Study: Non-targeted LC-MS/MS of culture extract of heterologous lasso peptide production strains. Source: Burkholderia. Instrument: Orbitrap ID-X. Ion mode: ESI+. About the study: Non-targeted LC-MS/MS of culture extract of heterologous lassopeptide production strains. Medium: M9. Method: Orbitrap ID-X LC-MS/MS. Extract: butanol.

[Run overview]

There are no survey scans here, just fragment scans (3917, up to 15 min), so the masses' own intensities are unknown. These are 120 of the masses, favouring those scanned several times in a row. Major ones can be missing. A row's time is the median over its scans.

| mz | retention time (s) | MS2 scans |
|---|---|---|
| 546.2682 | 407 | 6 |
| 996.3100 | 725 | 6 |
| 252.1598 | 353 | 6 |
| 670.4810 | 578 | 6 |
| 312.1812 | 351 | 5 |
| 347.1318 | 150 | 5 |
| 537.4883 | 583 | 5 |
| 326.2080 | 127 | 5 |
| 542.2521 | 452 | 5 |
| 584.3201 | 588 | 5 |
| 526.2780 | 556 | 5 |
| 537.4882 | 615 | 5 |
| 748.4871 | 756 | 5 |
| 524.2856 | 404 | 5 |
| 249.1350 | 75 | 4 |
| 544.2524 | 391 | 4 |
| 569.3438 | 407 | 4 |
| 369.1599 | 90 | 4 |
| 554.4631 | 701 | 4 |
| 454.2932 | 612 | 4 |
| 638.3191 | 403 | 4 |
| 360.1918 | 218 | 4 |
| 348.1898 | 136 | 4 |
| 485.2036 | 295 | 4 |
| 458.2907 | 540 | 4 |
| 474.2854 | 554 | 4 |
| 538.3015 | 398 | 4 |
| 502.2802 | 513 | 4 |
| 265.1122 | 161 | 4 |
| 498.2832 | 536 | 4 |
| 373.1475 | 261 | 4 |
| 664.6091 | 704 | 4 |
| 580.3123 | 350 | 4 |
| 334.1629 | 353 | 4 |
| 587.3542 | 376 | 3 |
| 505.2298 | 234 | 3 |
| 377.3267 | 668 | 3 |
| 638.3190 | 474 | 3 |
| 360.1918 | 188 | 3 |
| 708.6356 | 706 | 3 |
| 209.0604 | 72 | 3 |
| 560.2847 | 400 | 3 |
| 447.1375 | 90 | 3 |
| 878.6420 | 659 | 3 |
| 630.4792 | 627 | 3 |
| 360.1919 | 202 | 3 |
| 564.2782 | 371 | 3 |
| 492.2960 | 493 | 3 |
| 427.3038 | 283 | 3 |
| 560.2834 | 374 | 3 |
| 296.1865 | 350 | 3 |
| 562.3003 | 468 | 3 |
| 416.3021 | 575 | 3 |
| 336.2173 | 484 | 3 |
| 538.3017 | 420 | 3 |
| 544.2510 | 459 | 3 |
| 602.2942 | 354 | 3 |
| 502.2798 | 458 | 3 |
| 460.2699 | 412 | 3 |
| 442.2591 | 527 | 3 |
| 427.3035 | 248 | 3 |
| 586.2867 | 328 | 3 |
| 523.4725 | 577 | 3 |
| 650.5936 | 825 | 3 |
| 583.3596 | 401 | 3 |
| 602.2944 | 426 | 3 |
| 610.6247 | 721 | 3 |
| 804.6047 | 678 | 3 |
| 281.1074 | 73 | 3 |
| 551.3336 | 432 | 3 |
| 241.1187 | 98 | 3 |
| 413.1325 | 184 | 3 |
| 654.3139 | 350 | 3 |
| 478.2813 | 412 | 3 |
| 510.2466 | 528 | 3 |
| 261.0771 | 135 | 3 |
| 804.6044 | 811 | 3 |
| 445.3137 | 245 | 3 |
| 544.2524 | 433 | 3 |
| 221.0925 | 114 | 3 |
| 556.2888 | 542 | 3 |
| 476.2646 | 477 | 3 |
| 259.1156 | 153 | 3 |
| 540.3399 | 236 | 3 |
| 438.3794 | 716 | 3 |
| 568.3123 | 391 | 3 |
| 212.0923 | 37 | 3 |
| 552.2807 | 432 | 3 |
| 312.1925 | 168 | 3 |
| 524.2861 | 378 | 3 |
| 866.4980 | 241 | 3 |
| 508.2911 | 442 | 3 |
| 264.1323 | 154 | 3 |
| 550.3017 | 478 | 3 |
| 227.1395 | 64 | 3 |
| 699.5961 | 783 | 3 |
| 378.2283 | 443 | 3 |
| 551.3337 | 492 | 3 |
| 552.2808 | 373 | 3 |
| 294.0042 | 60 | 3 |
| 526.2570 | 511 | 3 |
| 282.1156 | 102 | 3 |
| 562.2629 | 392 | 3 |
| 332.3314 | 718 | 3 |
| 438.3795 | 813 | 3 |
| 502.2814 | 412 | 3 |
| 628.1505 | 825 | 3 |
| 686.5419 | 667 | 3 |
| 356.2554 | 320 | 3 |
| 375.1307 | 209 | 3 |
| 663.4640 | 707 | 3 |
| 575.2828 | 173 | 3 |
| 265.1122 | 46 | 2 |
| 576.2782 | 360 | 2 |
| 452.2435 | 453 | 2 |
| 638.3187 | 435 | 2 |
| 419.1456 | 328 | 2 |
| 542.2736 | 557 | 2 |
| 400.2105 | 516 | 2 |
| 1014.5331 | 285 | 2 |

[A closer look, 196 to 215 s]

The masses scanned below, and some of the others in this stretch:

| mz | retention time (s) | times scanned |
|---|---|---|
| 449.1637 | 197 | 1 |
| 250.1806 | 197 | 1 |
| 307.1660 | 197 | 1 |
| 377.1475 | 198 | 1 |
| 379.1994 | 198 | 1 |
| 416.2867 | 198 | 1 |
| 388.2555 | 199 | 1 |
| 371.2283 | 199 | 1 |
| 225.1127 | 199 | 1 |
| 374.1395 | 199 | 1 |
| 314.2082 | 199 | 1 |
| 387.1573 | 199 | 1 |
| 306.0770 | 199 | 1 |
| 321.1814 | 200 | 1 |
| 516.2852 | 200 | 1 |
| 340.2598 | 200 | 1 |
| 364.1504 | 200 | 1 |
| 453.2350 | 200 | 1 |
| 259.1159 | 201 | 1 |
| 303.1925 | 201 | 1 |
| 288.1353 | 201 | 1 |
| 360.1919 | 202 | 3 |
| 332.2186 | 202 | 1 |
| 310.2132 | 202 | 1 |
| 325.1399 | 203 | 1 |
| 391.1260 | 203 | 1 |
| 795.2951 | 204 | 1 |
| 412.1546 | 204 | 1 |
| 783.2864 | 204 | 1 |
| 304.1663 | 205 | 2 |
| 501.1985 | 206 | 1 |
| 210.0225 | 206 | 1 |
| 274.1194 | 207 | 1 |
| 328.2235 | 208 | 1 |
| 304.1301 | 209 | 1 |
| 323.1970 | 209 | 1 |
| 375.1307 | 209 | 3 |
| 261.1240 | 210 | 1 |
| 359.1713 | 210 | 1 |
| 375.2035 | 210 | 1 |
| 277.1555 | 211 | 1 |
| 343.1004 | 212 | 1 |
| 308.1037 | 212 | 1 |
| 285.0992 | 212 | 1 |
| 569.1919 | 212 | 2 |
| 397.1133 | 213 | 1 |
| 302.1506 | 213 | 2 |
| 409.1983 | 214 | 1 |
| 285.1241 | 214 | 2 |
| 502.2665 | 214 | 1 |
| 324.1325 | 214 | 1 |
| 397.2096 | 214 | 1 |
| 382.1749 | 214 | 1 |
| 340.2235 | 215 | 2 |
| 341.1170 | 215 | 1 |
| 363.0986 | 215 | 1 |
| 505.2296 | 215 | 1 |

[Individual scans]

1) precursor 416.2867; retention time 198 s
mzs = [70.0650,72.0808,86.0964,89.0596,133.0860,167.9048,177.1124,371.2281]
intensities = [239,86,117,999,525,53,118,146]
Best ion formula, uncertain: C18H42NO9+. Estimated probability 0.84. Likely class: Organooxygen compounds.
Peak assignments:
- 89.0596 C4H9O2+
- 133.0860 C6H13O3+
- 177.1124 C8H17O4+
- 371.2281 C16H35O9+

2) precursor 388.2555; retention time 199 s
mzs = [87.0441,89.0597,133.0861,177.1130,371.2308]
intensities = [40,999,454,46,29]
C16H34O9, seen as [M+NH4]+; assigned to Octaethylene glycol, OCCOCCOCCOCCOCCOCCOCCOCCO. Estimated probability 0.91. Likely class: Organooxygen compounds.
Peak assignments:
- 87.0441 C4H7O2+
- 89.0597 C4H9O2+
- 133.0861 C6H13O3+
- 177.1130 C8H17O4+
Ranked candidates for C16H34O9 [M+NH4]+:
- 0.91 Octaethylene glycol, OCCOCCOCCOCCOCCOCCOCCOCCO
- 0.09 other

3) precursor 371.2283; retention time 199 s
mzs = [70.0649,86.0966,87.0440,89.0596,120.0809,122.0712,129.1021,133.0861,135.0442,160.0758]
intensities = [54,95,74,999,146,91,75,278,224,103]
Elutes with scan 2, and together they fit one molecule, C16H34O9, as [M+NH4]+ there and [M+H]+ here. From this scan alone: Low-mass fragments fit 133.0861 C6H13O3+, 129.1021 C6H13N2O+, 122.0712 C6H8N3+, 120.0809 C8H10N+, 89.0596 C4H9O2+, 87.0440 C4H7O2+, 86.0966 C5H12N+, 70.0649 C4H8N+. Commonly read as 133.0861 (polyethylene glycol unit), 89.0596 (polyethylene glycol unit), though other structures fit. Formula candidates: C16H35O9+, score 0.47; C17H31N4O5+, score 0.09. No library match.

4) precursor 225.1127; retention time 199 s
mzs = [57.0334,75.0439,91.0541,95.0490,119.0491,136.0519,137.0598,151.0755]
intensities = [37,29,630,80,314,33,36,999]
Likely formula C12H16O4 ([M+H]+, ion C12H17O4+). Estimated probability 0.86. Likely class: Phenols.
Peak assignments:
- 91.0541 C7H7+
- 95.0490 C6H7O+
- 119.0491 C8H7O+
- 151.0755 C9H11O2+
Ranked candidates for C12H16O4 [M+H]+:
- 0.24 2-(4-hydroxy-3-methoxyphenyl)ethyl propanoate, CCC(=O)OCCc1ccc(O)c(OC)c1
- 0.76 other

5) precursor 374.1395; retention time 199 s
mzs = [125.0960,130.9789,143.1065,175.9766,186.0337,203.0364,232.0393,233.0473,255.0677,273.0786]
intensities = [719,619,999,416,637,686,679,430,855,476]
Likely iron adduct ion: FeC16H30O6+. Estimated probability 0.81.

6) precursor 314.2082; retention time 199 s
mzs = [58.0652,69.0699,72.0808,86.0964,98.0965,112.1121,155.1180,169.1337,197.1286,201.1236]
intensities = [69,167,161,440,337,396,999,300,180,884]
Likely formula C15H27N3O4 ([M+H]+, ion C15H28N3O4+). Estimated probability 0.77. Likely class: Carboxylic acids and derivatives.
Peak assignments:
- 58.0652 C3H8N+
- 69.0699 C5H9+
- 72.0808 C4H10N+
- 86.0964 C5H12N+
- 98.0965 C6H12N+
- 112.1121 C7H14N+
- 155.1180 C8H15N2O+
- 169.1337 C9H17N2O+
- 197.1286 C10H17N2O2+
- 201.1236 C9H17N2O3+

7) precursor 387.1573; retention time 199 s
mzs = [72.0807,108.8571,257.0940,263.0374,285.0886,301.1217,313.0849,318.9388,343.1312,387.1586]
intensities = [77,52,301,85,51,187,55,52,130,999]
Low-mass fragments fit 72.0807 C4H10N+. No confident formula. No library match.

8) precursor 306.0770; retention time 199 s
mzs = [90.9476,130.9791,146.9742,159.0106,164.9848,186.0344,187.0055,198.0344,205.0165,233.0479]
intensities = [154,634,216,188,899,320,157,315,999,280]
No confident formula. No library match.

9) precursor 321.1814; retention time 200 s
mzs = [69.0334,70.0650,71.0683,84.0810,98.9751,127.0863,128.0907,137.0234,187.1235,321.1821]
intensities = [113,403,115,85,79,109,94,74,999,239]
Best ion formula, uncertain: C17H25N2O4+. Estimated probability 0.67.
Peak assignments:
- 69.0334 C4H5O+
- 70.0650 C4H8N+
- 84.0810 C5H10N+
- 127.0863 C6H11N2O+
- 137.0234 C7H5O3+
- 187.1235 C12H15N2+
- 321.1821 C17H25N2O4+ precursor

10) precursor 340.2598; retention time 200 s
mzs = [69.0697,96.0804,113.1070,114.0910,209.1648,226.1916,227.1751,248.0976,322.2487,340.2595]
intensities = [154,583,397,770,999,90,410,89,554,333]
[M+H]+ of C18H33N3O3, probably O=C1CCCCCNC(=O)CCCCCNC(=O)CCCCCN1. Estimated probability 0.75. Likely class: Lactams.
Peak assignments:
- 69.0697 C5H9+
- 96.0804 C6H10N+
- 113.1070 C6H13N2+
- 114.0910 C6H12NO+
- 209.1648 C12H21N2O+
- 226.1916 C12H24N3O+
- 227.1751 C12H23N2O2+
- 322.2487 C18H32N3O2+
- 340.2595 C18H34N3O3+ precursor
Ranked candidates for C18H33N3O3 [M+H]+:
- 0.75 O=C1CCCCCNC(=O)CCCCCNC(=O)CCCCCN1
- 0.25 other

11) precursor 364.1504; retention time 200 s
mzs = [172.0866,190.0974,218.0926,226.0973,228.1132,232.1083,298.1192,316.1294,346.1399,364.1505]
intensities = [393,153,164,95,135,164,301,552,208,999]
Likely formula C17H21N3O6 ([M+H]+, ion C17H22N3O6+). Estimated probability 0.82.
Peak assignments:
- 172.0866 C10H10N3+
- 190.0974 C10H12N3O+
- 218.0926 C11H12N3O2+
- 226.0973 C13H12N3O+
- 228.1132 C13H14N3O+
- 232.1083 C12H14N3O2+
- 298.1192 C16H16N3O3+
- 316.1294 C16H18N3O4+
- 346.1399 C17H20N3O5+
- 364.1505 C17H22N3O6+ precursor
Ranked candidates for C17H21N3O6 [M+H]+:
- 0.20 Cc1cc(NCC(=O)C(O)C(O)C(O)CO)c(=O)n(-c2ccccc2)n1 (in silico)
- 0.80 other

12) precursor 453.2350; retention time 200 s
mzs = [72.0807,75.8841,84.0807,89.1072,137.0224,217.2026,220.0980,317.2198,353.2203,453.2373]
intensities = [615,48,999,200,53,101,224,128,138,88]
Low-mass fragments fit 89.1072 C4H13N2+, 84.0807 C5H10N+, 72.0807 C4H10N+. Commonly read as 84.0807 (lysine or pipecolate immonium), though other structures fit. No confident formula. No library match.

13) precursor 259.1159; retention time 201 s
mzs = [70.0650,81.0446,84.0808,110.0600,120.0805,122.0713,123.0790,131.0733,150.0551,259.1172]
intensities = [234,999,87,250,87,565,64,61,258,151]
Low-mass fragments fit 122.0713 C6H8N3+, 120.0805 C8H10N+, 110.0600 C6H8NO+, 84.0808 C5H10N+, 81.0446 C4H5N2+, 70.0650 C4H8N+. Commonly read as 70.0650 (proline immonium), though other structures fit. No confident formula. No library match.

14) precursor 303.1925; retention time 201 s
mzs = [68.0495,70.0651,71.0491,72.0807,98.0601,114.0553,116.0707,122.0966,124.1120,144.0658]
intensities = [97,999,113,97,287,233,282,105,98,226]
Best ion formula, uncertain: C14H27N2O5+. Estimated probability 0.67.
Peak assignments:
- 68.0495 C4H6N+
- 70.0651 C4H8N+
- 71.0491 C4H7O+
- 72.0807 C4H10N+
- 98.0601 C5H8NO+
- 114.0553 C5H8NO2+
- 116.0707 C5H10NO2+
- 122.0966 C8H12N+
- 124.1120 C8H14N+
- 144.0658 C6H10NO3+

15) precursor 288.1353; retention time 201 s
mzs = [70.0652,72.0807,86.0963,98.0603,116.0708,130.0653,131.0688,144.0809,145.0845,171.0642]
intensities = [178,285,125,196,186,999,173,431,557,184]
Formula candidates: C15H18N3O3+, score 0.61. The first would be C15H17N3O3 as [M+H]+. Assuming C15H18N3O3+: fragment formulas: 144.0809 C10H10N+, 130.0653 C9H8N+, 116.0708 C5H10NO2+, 98.0603 C5H8NO+, 86.0963 C5H12N+, 72.0807 C4H10N+, 70.0652 C4H8N+. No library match.

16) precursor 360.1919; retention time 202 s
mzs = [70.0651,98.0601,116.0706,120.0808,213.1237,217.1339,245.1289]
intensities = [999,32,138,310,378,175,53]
[M+H]+ of C19H25N3O4; probably Phe-Pro-Pro, NC(Cc1ccccc1)C(=O)N1CCCC1C(=O)N1CCCC1C(=O)O or a near isomer. Estimated probability 0.73. Likely class: Polypeptides.
Peak assignments:
- 70.0651 C4H8N+
- 116.0706 C5H10NO2+
- 120.0808 C8H10N+
- 213.1237 C10H17N2O3+
- 217.1339 C13H17N2O+
- 245.1289 C14H17N2O2+

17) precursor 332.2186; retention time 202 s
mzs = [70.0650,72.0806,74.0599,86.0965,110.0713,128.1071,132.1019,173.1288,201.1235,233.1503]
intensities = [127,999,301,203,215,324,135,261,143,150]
Likely formula C15H29N3O5 ([M+H]+, ion C15H30N3O5+). Estimated probability 0.97. Likely class: Polypeptides.
Peak assignments:
- 70.0650 C4H8N+
- 72.0806 C4H10N+
- 74.0599 C3H8NO+
- 86.0965 C5H12N+
- 110.0713 C5H8N3+
- 128.1071 C7H14NO+
- 132.1019 C6H14NO2+
- 173.1288 C8H17N2O2+
- 201.1235 C9H17N2O3+
- 233.1503 C10H21N2O4+
Ranked candidates for C15H29N3O5 [M+H]+:
- 0.16 Val-Thr-Leu, CC(C)CC(NC(=O)C(NC(=O)C(N)C(C)C)C(C)O)C(=O)O
- 0.06 Val-Thr-Ile, CCC(C)C(NC(=O)C(NC(=O)C(N)C(C)C)C(C)O)C(=O)O
- 0.78 other

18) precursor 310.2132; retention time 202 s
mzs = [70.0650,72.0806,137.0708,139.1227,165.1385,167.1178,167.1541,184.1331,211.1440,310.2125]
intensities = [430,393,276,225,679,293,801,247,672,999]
The ion is C16H28N3O3+. Estimated probability 0.94.
Peak assignments:
- 70.0650 C4H8N+
- 72.0806 C4H10N+
- 137.0708 C7H9N2O+
- 139.1227 C8H15N2+
- 165.1385 C10H17N2+
- 167.1178 C9H15N2O+
- 167.1541 C10H19N2+
- 184.1331 C10H18NO2+
- 211.1440 C11H19N2O2+
- 310.2125 C16H28N3O3+ precursor

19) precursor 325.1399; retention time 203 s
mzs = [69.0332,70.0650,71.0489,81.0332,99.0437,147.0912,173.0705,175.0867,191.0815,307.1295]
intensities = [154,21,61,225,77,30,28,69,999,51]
[M+H]+ of C15H20N2O6, probably Quinoxalinedione + 2Methyl +, Cc1cc2[nH]c(=O)c(=O)n(CC(O)C(O)C(O)CO)c2cc1C. Estimated probability 0.84.
Peak assignments:
- 69.0332 C4H5O+
- 71.0489 C4H7O+
- 81.0332 C5H5O+
- 99.0437 C5H7O2+
- 175.0867 C10H11N2O+
- 191.0815 C10H11N2O2+
- 307.1295 C15H19N2O5+
Ranked candidates for C15H20N2O6 [M+H]+:
- 0.84 Quinoxalinedione + 2Methyl +, Cc1cc2[nH]c(=O)c(=O)n(CC(O)C(O)C(O)CO)c2cc1C
- 0.16 other

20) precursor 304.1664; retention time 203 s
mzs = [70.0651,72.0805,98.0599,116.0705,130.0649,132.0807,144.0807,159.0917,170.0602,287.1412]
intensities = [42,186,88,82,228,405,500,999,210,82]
[M+H]+ of C16H21N3O3; probably tryptophylvaline, CC(C)C(NC(=O)C(N)Cc1c[nH]c2ccccc12)C(=O)O or a near isomer. Estimated probability 0.74. Likely class: Carboxylic acids and derivatives.
Peak assignments:
- 70.0651 C4H8N+
- 72.0805 C4H10N+
- 98.0599 C5H8NO+
- 116.0705 C5H10NO2+
- 130.0649 C9H8N+
- 132.0807 C9H10N+
- 144.0807 C10H10N+
- 159.0917 C10H11N2+
- 170.0602 C11H8NO+

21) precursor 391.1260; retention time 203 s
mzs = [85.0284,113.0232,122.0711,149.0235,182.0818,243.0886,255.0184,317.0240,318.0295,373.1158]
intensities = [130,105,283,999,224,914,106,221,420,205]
Best ion formula, uncertain: C17H19N4O7+. A better scan would help confirm this. Estimated probability 0.73.
Peak assignments:
- 85.0284 C4H5O2+
- 113.0232 C5H5O3+
- 122.0711 C6H8N3+
- 149.0235 C8H5O3+
- 182.0818 C9H12NO3+
- 373.1158 C17H17N4O6+

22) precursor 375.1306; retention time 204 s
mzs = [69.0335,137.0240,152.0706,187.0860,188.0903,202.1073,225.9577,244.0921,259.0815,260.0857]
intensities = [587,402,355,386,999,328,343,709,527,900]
Likely formula C17H18N4O6 ([M+H]+, ion C17H19N4O6+). Estimated probability 0.81. Likely class: Pteridines and derivatives. A better scan would help confirm this.
Peak assignments:
- 69.0335 C4H5O+
- 137.0240 C7H5O3+
- 152.0706 C8H10NO2+
- 187.0860 C11H11N2O+
- 244.0921 C9H14N3O5+
- 259.0815 C12H11N4O3+

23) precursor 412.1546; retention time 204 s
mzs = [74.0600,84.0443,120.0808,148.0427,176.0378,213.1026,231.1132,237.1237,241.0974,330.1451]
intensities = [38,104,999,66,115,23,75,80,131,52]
Formula candidates: C18H26N3O6S+, score 0.78. The first would be C18H25N3O6S as [M+H]+. Assuming C18H26N3O6S+: peaks explained: 330.1451 C17H20N3O4+, 241.0974 C14H13N2O2+, 237.1237 C12H17N2O3+, 231.1132 C13H15N2O2+, 176.0378 C6H10NO3S+, 148.0427 C5H10NO2S+, 120.0808 C8H10N+, 84.0443 C4H6NO+. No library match.

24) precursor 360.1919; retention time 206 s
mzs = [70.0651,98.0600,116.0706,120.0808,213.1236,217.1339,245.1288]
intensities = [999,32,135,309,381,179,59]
[M+H]+ of C19H25N3O4; probably Phe-Pro-Pro, NC(Cc1ccccc1)C(=O)N1CCCC1C(=O)N1CCCC1C(=O)O or a near isomer. Estimated probability 0.73. Likely class: Polypeptides.
Peak assignments:
- 70.0651 C4H8N+
- 116.0706 C5H10NO2+
- 120.0808 C8H10N+
- 213.1236 C10H17N2O3+
- 217.1339 C13H17N2O+
- 245.1288 C14H17N2O2+

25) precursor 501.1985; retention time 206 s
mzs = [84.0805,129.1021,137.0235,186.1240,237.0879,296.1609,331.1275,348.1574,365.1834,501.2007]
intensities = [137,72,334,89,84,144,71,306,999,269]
Likely formula C24H28N4O8 ([M+H]+, ion C24H29N4O8+).

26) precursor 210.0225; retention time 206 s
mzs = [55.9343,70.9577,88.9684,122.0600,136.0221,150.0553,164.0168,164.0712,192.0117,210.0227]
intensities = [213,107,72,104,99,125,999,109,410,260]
Likely formula C9H7NO3S ([M+H]+, ion C9H8NO3S+). Estimated probability 0.78.
Peak assignments:
- 88.9684 C2HO2S+
- 122.0600 C7H8NO+
- 136.0221 C7H6NS+
- 150.0553 C8H8NO2+
- 164.0168 C8H6NOS+
- 192.0117 C9H6NO2S+
- 210.0227 C9H8NO3S+ precursor

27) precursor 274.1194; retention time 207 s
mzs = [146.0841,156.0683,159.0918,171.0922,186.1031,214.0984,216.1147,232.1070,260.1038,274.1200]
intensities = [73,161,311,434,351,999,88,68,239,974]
Likely formula C14H15N3O3 ([M+H]+, ion C14H16N3O3+). Estimated probability 0.71.
Peak assignments:
- 156.0683 C10H8N2+•
- 159.0918 C10H11N2+
- 171.0922 C11H11N2+
- 186.1031 C11H12N3+
- 232.1070 C12H14N3O2+
- 260.1038 C13H14N3O3+
- 274.1200 C14H16N3O3+ precursor

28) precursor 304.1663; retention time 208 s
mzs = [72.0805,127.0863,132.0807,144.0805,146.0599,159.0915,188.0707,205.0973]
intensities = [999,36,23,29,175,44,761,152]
C16H21N3O3, [M+H]+: Val-trp or an isomer (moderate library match). CC(C)C(N)C(=O)NC(Cc1c[nH]c2ccccc12)C(=O)O. Belongs to Organic acids and derivatives / Carboxylic acids and derivatives.
Peak assignments:
- 72.0805 C4H10N+
- 127.0863 C6H11N2O+
- 132.0807 C9H10N+
- 144.0805 C10H10N+
- 146.0599 C9H8NO+
- 159.0915 C10H11N2+
- 188.0707 C11H10NO2+
- 205.0973 C11H13N2O2+

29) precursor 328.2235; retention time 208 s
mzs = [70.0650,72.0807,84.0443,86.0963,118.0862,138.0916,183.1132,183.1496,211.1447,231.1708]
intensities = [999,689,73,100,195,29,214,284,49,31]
Likely formula C16H29N3O4 ([M+H]+, ion C16H30N3O4+). Estimated probability 0.97. Likely class: Carboxylic acids and derivatives.
Peak assignments:
- 70.0650 C4H8N+
- 72.0807 C4H10N+
- 84.0443 C4H6NO+
- 86.0963 C5H12N+
- 118.0862 C5H12NO2+
- 183.1132 C9H15N2O2+
- 183.1496 C10H19N2O+
- 211.1447 C11H19N2O2+

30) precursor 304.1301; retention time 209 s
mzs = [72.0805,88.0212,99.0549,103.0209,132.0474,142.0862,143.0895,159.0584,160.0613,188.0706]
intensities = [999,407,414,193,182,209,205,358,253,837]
Best ion formula, uncertain: C15H18N3O4+. Estimated probability 0.57.
Peak assignments:
- 72.0805 C4H10N+
- 99.0549 C4H7N2O+
- 142.0862 C7H12NO2+
- 160.0613 C6H10NO4+
- 188.0706 C11H10NO2+

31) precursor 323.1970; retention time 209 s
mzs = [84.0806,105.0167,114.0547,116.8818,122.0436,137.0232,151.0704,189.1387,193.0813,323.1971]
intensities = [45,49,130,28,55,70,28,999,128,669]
Low-mass fragments fit 114.0547 C5H8NO2+. Formula candidates: C17H27N2O4+, score 0.30. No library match.

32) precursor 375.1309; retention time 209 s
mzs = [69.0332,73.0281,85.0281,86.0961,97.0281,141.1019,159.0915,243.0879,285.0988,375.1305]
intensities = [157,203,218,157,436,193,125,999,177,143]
Likely formula C17H18N4O6 ([M+H]+, ion C17H19N4O6+). Estimated probability 0.96. Likely class: Pteridines and derivatives.
Peak assignments:
- 69.0332 C4H5O+
- 73.0281 C3H5O2+
- 85.0281 C4H5O2+
- 86.0961 C5H12N+
- 97.0281 C5H5O2+
- 141.1019 C7H13N2O+
- 159.0915 C10H11N2+
- 243.0879 C12H11N4O2+
- 285.0988 C14H13N4O3+
- 375.1305 C17H19N4O6+ precursor

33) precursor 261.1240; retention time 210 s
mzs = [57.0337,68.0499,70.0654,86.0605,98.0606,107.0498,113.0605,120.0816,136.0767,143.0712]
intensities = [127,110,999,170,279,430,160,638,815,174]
Likely formula C14H16N2O3 ([M+H]+, ion C14H17N2O3+). Estimated probability 0.90. Likely class: Carboxylic acids and derivatives.
Peak assignments:
- 57.0337 C3H5O+
- 68.0499 C4H6N+
- 70.0654 C4H8N+
- 86.0605 C4H8NO+
- 98.0606 C5H8NO+
- 107.0498 C7H7O+
- 113.0605 C6H9O2+
- 120.0816 C8H10N+
- 143.0712 C7H11O3+

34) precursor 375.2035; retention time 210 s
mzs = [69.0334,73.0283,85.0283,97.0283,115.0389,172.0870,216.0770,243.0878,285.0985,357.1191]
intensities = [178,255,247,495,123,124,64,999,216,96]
Best ion formula, uncertain: C19H27N4O4+. Estimated probability 0.65.
Peak assignments:
- 69.0334 C4H5O+
- 73.0283 C3H5O2+
- 85.0283 C4H5O2+
- 97.0283 C5H5O2+
- 115.0389 C5H7O3+
- 172.0870 C10H10N3+
- 216.0770 C11H10N3O2+
- 243.0878 C12H11N4O2+
- 285.0985 C16H15NO4+•

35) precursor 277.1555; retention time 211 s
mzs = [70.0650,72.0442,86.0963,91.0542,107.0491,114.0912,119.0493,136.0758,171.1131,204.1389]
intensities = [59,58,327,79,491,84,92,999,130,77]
C15H20N2O3, seen as [M+H]+. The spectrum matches Cyclo(Tyr-Leu), c1cc(CC2NC(=O)C(CC(C)C)NC2=O)ccc1O (MSI level 2). Stereochemistry is not determined.
Peak assignments:
- 72.0442 C3H6NO+
- 86.0963 C5H12N+
- 91.0542 C7H7+
- 107.0491 C7H7O+
- 114.0912 C6H12NO+
- 119.0493 C8H7O+
- 136.0758 C8H10NO+
- 171.1131 C8H15N2O2+
- 204.1389 C13H18NO+

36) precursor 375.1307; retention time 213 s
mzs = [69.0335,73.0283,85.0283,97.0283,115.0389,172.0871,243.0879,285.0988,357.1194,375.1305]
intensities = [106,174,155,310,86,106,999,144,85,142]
Likely formula C17H18N4O6 ([M+H]+, ion C17H19N4O6+). Estimated probability 0.98.
Peak assignments:
- 69.0335 C4H5O+
- 73.0283 C3H5O2+
- 85.0283 C4H5O2+
- 97.0283 C5H5O2+
- 115.0389 C5H7O3+
- 172.0871 C10H10N3+
- 243.0879 C12H11N4O2+
- 285.0988 C14H13N4O3+
- 357.1194 C17H17N4O5+
- 375.1305 C17H19N4O6+ precursor

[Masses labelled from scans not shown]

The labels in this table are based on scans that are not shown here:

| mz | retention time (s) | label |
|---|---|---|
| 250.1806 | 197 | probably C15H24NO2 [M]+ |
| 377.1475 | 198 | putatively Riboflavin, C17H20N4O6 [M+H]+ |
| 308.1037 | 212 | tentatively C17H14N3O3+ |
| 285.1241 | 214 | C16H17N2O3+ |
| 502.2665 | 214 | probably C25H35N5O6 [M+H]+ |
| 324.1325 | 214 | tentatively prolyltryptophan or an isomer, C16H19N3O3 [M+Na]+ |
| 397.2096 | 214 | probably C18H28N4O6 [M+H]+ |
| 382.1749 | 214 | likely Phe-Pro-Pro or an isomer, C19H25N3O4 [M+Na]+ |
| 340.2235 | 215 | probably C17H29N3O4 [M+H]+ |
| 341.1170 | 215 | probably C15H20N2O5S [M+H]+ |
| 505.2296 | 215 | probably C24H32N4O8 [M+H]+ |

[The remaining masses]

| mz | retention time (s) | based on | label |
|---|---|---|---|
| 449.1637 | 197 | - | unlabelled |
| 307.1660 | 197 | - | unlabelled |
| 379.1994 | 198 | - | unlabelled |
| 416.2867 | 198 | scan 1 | tentatively C18H42NO9+ |
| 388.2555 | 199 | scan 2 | Octaethylene glycol, C16H34O9 [M+NH4]+, usually a lab contaminant |
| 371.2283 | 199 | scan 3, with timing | probably [M+H]+ of the molecule that gives 388.2555 (Octaethylene glycol), usually a lab contaminant |
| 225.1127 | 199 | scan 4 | probably C12H16O4 [M+H]+ |
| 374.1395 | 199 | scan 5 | probably an iron adduct ion |
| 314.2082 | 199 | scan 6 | probably C15H27N3O4 [M+H]+ |
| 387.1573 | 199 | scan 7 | unlabelled |
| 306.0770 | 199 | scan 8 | unlabelled |
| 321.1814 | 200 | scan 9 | tentatively C17H25N2O4+ |
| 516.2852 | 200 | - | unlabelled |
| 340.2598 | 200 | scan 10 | likely O=C1CCCCCNC(=O)CCCCCNC(=O)CCCCCN1, C18H33N3O3 [M+H]+, usually a lab contaminant |
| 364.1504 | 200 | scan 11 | probably C17H21N3O6 [M+H]+ |
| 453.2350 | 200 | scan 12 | unlabelled |
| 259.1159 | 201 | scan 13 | unlabelled |
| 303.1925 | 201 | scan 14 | tentatively C14H27N2O5+ |
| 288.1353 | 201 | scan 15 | unlabelled |
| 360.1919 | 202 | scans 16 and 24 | likely Phe-Pro-Pro or an isomer, C19H25N3O4 [M+H]+ |
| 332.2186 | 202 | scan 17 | probably C15H29N3O5 [M+H]+ |
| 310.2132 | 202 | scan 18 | C16H28N3O3+ |
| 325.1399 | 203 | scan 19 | likely Quinoxalinedione + 2Methyl +, C15H20N2O6 [M+H]+ |
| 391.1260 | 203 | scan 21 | tentatively C17H19N4O7+ |
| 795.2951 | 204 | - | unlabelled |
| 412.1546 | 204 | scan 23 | unlabelled |
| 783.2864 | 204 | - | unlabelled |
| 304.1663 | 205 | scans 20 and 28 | likely tryptophylvaline or an isomer, C16H21N3O3 [M+H]+ |
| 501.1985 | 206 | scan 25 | probably C24H28N4O8 [M+H]+ |
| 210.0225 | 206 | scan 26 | probably C9H7NO3S [M+H]+ |
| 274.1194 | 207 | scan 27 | probably C14H15N3O3 [M+H]+ |
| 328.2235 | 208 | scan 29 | probably C16H29N3O4 [M+H]+ |
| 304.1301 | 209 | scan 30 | tentatively C15H18N3O4+ |
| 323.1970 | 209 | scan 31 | unlabelled |
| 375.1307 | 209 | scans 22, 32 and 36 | probably C17H18N4O6 [M+H]+ |
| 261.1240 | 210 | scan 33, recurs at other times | probably C14H16N2O3 [M+H]+ (perhaps background, or a peak's tail) |
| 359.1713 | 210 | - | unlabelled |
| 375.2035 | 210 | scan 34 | tentatively C19H27N4O4+ |
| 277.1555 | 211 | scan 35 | putatively Cyclo(Tyr-Leu) or an isomer, C15H20N2O3 [M+H]+ |
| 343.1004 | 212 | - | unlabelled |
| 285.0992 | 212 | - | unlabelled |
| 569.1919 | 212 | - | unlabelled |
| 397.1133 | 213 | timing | probably [M+Na]+ of the molecule that gives 375.1307 (C17H18N4O6) |
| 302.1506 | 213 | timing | probably [M+H]+ of the molecule that gives 324.1325 (tentatively prolyltryptophan or an isomer) |
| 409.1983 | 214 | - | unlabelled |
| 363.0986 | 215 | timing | probably [M+Na]+ of the molecule that gives 341.1170 (C15H20N2O5S) |

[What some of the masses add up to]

- At 199 s, 2 masses probably come from one molecule, Octaethylene glycol (C16H34O9), usually a lab contaminant: 388.2555 [M+NH4]+ and 371.2283 [M+H]+.
- At 209 s, 2 masses probably come from one molecule, C17H18N4O6: 375.1307 [M+H]+ and 397.1133 [M+Na]+.
- At 214 s, 2 masses probably come from one molecule, tentatively prolyltryptophan or an isomer (C16H19N3O3): 324.1325 [M+Na]+ and 302.1506 [M+H]+.
- At 215 s, 2 masses probably come from one molecule, C15H20N2O5S: 341.1170 [M+H]+ and 363.0986 [M+Na]+.